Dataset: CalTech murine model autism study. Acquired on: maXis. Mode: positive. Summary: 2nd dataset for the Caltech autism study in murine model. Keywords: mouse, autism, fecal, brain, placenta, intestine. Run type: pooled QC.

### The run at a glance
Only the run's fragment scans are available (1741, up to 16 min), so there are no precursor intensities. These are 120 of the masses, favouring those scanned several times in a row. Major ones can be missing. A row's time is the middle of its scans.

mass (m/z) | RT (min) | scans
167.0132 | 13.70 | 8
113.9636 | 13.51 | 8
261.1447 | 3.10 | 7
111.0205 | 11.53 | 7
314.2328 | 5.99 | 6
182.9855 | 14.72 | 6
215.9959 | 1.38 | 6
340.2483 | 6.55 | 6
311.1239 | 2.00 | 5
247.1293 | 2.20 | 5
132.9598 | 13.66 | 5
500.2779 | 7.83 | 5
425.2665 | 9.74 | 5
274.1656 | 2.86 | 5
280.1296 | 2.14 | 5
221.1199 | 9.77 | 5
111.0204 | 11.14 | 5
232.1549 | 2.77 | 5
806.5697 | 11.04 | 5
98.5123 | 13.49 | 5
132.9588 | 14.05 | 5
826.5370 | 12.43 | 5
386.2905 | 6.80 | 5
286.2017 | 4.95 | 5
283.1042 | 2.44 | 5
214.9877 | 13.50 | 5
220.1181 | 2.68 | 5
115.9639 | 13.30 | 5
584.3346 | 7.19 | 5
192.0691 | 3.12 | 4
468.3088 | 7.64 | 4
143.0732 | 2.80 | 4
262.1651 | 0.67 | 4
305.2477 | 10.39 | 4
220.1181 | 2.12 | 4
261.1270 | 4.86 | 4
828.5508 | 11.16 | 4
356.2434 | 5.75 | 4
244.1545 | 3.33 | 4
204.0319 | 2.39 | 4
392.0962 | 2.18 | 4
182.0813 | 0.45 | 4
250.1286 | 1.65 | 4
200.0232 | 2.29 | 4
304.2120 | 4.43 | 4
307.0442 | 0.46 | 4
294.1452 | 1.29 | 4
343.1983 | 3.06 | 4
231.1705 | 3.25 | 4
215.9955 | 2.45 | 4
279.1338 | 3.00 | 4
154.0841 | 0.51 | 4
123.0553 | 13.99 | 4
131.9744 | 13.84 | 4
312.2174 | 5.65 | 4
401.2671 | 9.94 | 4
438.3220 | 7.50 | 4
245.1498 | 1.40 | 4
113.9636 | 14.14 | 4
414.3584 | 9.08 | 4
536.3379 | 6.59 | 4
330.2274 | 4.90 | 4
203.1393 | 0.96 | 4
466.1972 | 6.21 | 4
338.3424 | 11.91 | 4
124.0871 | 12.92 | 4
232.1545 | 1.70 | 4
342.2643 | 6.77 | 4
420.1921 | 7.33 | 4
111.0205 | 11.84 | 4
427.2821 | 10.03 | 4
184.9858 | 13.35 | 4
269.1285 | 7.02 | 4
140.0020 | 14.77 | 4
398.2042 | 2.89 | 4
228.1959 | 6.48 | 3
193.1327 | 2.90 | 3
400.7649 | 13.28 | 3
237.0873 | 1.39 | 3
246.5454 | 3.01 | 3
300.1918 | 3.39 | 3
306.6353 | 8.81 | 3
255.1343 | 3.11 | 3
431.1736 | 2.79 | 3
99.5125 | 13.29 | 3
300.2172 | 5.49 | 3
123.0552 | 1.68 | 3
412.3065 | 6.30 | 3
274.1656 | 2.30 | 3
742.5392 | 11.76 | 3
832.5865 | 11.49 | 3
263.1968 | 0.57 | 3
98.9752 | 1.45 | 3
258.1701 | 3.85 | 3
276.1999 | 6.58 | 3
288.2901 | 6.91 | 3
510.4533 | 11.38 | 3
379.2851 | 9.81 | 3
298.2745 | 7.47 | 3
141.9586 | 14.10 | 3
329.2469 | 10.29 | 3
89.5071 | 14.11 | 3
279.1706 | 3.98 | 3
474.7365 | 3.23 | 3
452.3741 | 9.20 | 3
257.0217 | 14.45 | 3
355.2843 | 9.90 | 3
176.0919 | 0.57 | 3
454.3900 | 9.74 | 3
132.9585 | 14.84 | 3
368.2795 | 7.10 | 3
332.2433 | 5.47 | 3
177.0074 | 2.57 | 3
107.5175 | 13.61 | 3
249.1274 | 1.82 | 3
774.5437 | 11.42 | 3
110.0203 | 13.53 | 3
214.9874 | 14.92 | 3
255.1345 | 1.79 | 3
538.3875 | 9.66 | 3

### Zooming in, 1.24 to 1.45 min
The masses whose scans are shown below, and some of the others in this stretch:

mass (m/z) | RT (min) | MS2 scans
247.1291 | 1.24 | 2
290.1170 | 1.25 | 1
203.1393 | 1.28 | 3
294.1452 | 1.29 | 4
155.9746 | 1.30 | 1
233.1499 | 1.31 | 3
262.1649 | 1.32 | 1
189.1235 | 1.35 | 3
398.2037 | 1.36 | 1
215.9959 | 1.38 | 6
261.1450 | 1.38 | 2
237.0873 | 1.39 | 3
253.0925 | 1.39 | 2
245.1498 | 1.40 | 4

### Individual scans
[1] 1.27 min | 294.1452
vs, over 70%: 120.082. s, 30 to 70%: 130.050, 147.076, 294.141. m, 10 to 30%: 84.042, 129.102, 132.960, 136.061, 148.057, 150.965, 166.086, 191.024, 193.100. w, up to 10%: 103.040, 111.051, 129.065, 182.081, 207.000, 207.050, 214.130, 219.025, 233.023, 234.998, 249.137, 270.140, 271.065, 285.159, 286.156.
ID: Tentatively Phe-Gln, NC(=O)CCC(NC(=O)C(N)Cc1ccccc1)C(=O)O or a related isomer (C14H19N3O4, [M+H]+). Confidence 0.61. Likely class: Carboxylic acids and derivatives.
Assigned peaks:
  182.081 C9H12NO3+
  166.086 C9H12NO2+
  147.076 C5H11N2O3+
  136.061 C4H10NO4+
  130.050 C5H8NO3+
  129.102 C6H13N2O+
  129.065 C5H9N2O2+
  120.082 C8H10N+
  103.040 C4H7O3+
Candidates for C14H19N3O4 [M+H]+, with the chance of each:
  Phe-Gln, NC(=O)CCC(NC(=O)C(N)Cc1ccccc1)C(=O)O 0.23
  Phenylalanyl-Gamma-glutamate, NC(CCC(=O)NC(=O)C(N)Cc1ccccc1)C(=O)O 0.04
  other 0.73

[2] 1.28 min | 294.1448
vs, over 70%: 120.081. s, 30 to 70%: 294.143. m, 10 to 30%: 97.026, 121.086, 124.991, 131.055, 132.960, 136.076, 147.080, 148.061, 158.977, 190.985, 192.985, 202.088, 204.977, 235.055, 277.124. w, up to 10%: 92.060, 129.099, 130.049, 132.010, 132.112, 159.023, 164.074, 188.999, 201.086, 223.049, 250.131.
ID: Ion formula probably C14H20N3O4+. Confidence 0.57.
Assigned peaks:
  294.143 precursor
  148.061 C5H10NO4+
  147.080 C10H11O+
  136.076 C8H10NO+
  130.049 C5H8NO3+
  120.081 C8H10N+
  97.026 C3H3N3O+•
Candidates for C14H19N3O4 [M+H]+, with the chance of each:
  Phe-Gln, NC(=O)CCC(NC(=O)C(N)Cc1ccccc1)C(=O)O 0.10
  NC(=O)CCC(NC(=O)CNCc1ccccc1)C(=O)O (in silico) 0.04
  other 0.86

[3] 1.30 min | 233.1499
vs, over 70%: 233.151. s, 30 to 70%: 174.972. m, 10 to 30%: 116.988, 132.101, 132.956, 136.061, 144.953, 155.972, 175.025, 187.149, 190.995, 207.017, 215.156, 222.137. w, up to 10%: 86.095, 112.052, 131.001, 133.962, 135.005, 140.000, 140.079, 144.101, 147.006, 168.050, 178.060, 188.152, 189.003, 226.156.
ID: Ion formula probably C10H21N2O4+. A better scan would help confirm this. Much of the strong signal is not assigned to this ion.

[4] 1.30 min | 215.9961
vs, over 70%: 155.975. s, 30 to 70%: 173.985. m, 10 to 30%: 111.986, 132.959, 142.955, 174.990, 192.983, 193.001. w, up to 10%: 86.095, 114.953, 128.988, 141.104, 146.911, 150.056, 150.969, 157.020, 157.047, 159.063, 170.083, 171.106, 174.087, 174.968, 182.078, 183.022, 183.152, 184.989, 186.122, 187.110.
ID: Ion formula probably C7H6NO5S+. Confidence 0.55.
Assigned peaks:
  173.985 C5H4NO4S+ (loss of C2H2O)
  150.969 C3H3O5S+ (loss of C4H3N)
  132.959 C3HO4S+ (loss of C4H5NO)
  111.986 C4H2NOS+

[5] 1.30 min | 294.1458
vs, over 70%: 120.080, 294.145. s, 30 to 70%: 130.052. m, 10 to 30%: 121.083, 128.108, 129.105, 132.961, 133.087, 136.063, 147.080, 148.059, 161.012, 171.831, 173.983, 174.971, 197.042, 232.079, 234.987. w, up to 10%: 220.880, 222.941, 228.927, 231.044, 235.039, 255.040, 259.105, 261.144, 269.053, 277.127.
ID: Tentatively Phe-Gln, NC(=O)CCC(NC(=O)C(N)Cc1ccccc1)C(=O)O or a related isomer (C14H19N3O4, [M+H]+).

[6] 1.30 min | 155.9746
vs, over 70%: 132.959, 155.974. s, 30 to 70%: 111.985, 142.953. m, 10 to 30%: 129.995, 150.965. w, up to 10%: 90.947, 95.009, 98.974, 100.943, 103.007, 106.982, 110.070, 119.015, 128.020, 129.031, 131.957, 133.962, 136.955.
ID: Reads as inorganic or metal-containing ion. Confidence 0.80.

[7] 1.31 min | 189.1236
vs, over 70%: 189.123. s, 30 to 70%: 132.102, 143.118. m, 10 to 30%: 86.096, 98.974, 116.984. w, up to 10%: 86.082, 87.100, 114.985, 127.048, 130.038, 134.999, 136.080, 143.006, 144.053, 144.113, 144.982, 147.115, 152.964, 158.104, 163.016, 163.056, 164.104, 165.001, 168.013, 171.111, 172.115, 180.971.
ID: Tentatively Gly-Leu, CC(C)CC(NC(=O)CN)C(=O)O or a related isomer (C8H16N2O3, [M+H]+). Confidence 0.56. Likely class: Carboxylic acids and derivatives.
Assigned peaks:
  189.123 precursor
  143.118 C7H15N2O+ (loss of CH2O2)
  132.102 C6H14NO2+ (loss of C2H3NO)
  86.096 C5H12N+

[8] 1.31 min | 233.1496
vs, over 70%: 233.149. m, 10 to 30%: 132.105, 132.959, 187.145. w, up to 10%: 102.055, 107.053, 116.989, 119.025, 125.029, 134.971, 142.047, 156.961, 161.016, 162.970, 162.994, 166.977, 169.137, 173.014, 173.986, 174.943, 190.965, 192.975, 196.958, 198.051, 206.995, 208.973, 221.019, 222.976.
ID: Ion formula probably C10H21N2O4+.

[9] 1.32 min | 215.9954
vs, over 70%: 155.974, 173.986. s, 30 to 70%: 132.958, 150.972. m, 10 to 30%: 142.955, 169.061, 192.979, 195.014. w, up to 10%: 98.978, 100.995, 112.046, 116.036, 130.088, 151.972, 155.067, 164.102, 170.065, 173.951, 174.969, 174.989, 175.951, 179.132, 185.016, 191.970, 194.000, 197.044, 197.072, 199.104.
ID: Reads as inorganic or metal-containing ion. A better scan would help confirm this. Confidence 0.78.

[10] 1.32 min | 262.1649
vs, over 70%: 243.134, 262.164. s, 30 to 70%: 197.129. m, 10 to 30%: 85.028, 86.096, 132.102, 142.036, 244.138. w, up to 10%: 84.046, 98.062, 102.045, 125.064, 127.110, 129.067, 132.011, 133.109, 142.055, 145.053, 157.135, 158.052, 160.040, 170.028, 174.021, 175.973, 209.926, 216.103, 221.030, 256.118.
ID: Ion formula probably C12H24NO5+. A better scan would help confirm this.

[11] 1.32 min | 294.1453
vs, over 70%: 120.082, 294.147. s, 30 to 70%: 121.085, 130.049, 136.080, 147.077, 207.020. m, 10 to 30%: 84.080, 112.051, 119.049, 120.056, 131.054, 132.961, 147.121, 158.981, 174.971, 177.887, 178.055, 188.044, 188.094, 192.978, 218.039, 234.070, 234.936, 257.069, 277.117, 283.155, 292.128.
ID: Fragments with one fitting formula: 147.077 C5H11N2O3+.

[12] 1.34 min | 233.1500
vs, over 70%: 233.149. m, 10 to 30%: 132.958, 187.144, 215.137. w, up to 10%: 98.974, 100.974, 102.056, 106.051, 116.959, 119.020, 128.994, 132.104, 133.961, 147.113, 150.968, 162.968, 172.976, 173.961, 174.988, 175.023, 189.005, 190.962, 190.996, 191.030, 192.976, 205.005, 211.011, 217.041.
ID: Ion formula probably C10H21N2O4+. A better scan would help confirm this.

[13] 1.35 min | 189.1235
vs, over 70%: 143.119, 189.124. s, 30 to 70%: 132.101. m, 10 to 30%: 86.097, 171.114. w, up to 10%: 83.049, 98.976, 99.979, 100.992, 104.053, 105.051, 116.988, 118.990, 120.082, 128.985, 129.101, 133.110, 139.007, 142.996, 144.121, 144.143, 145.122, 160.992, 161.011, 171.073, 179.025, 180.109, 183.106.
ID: Ion formula C8H17N2O3+; adduct and structure open. A better scan would help confirm this.

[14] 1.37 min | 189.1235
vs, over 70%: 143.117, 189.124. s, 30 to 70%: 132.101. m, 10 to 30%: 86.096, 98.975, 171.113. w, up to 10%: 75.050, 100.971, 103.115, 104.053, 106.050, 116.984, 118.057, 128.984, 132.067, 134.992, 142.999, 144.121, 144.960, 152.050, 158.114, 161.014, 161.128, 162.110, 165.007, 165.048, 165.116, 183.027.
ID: Tentatively Gly-Leu, CC(C)CC(NC(=O)CN)C(=O)O or a related isomer (C8H16N2O3, [M+H]+). Confidence 0.52. Likely class: Carboxylic acids and derivatives. A better scan would help confirm this.
Assigned peaks:
  189.124 precursor
  171.113 C8H15N2O2+ (loss of H2O)
  143.117 C7H15N2O+ (loss of CH2O2)
  132.101 C6H14NO2+ (loss of C2H3NO)
  86.096 C5H12N+

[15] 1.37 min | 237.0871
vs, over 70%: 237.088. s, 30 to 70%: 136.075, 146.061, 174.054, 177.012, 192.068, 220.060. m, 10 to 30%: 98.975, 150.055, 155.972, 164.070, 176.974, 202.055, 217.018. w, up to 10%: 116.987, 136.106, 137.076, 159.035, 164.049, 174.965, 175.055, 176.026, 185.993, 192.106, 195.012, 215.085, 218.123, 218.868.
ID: [M+H]+ of C11H12N2O4; best candidate, uncertain: Formylkynurenine, NC(CC(=O)c1ccccc1NC=O)C(=O)O.

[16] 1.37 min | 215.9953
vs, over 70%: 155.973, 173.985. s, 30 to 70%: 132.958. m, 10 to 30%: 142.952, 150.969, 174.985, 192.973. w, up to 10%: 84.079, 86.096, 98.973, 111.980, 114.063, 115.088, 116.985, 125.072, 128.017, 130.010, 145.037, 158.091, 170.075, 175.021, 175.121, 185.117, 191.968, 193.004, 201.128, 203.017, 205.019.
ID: Reads as inorganic or metal-containing ion. A better scan would help confirm this. Confidence 0.78.

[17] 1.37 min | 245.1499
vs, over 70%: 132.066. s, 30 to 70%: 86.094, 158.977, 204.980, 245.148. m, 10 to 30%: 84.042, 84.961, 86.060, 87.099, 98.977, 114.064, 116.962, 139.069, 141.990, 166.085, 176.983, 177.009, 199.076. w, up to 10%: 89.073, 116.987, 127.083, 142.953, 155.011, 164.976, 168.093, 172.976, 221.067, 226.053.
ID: Fragments with one fitting formula: 132.066 C5H10NO3+, 86.060 C4H8NO+.

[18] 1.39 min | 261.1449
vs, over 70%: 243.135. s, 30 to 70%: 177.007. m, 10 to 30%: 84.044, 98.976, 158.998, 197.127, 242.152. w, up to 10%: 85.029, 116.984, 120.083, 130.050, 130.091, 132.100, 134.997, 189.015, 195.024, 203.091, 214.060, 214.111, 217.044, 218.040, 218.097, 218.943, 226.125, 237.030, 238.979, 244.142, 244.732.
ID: Ion formula probably C11H21N2O5+. A better scan would help confirm this.

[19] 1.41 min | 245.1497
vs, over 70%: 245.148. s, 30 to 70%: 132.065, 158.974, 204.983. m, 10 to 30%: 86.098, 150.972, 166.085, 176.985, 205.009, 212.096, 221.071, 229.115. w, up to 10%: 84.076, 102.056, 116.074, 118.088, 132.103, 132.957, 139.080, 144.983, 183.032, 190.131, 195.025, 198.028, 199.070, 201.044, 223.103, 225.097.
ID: Ion formula probably C11H21N2O4+.

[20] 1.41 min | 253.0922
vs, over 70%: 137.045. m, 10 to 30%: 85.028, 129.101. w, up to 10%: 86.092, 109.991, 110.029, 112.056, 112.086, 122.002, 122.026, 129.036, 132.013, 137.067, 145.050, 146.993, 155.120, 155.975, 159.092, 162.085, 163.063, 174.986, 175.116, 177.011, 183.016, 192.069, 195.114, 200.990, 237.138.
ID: Tentatively Deoxyinosine, O=c1[nH]cnc2c1ncn2C1CC(O)C(CO)O1 or a related isomer (C10H12N4O4, [M+H]+). A better scan would help confirm this. Confidence 0.50.
Assigned peaks:
  183.016 C5H3N4O4+ (loss of C5H10)
  137.045 C5H5N4O+
  112.086 C5H10N3+
  85.028 C4H5O2+
Candidates for C10H12N4O4 [M+H]+, with the chance of each:
  Deoxyinosine, O=c1[nH]cnc2c1ncn2C1CC(O)C(CO)O1 0.28
  O=c1[nH]cnc2c1ncn2C1OC(CO)CC1O 0.05
  other 0.67

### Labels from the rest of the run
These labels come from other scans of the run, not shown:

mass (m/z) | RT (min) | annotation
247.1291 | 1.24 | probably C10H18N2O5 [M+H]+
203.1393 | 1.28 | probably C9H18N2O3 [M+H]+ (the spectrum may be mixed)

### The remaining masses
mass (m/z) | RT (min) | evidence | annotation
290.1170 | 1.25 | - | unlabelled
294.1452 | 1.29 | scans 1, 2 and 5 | tentatively Phe-Gln or an isomer, C14H19N3O4 [M+H]+
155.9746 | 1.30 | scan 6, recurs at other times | probably an inorganic or metal-containing ion (perhaps background, or a peak's tail)
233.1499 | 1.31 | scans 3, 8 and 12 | tentatively C10H21N2O4+ (the spectrum may be mixed)
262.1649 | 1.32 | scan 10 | tentatively C12H24NO5+
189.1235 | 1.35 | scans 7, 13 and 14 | tentatively Gly-Leu or an isomer, C8H16N2O3 [M+H]+
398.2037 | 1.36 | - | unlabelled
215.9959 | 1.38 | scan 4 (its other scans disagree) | tentatively C7H6NO5S+
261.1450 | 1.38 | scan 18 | tentatively C11H21N2O5+
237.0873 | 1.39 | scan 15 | tentatively Formylkynurenine, C11H12N2O4 [M+H]+
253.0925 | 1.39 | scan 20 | tentatively Deoxyinosine or an isomer, C10H12N4O4 [M+H]+
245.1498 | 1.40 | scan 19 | tentatively C11H21N2O4+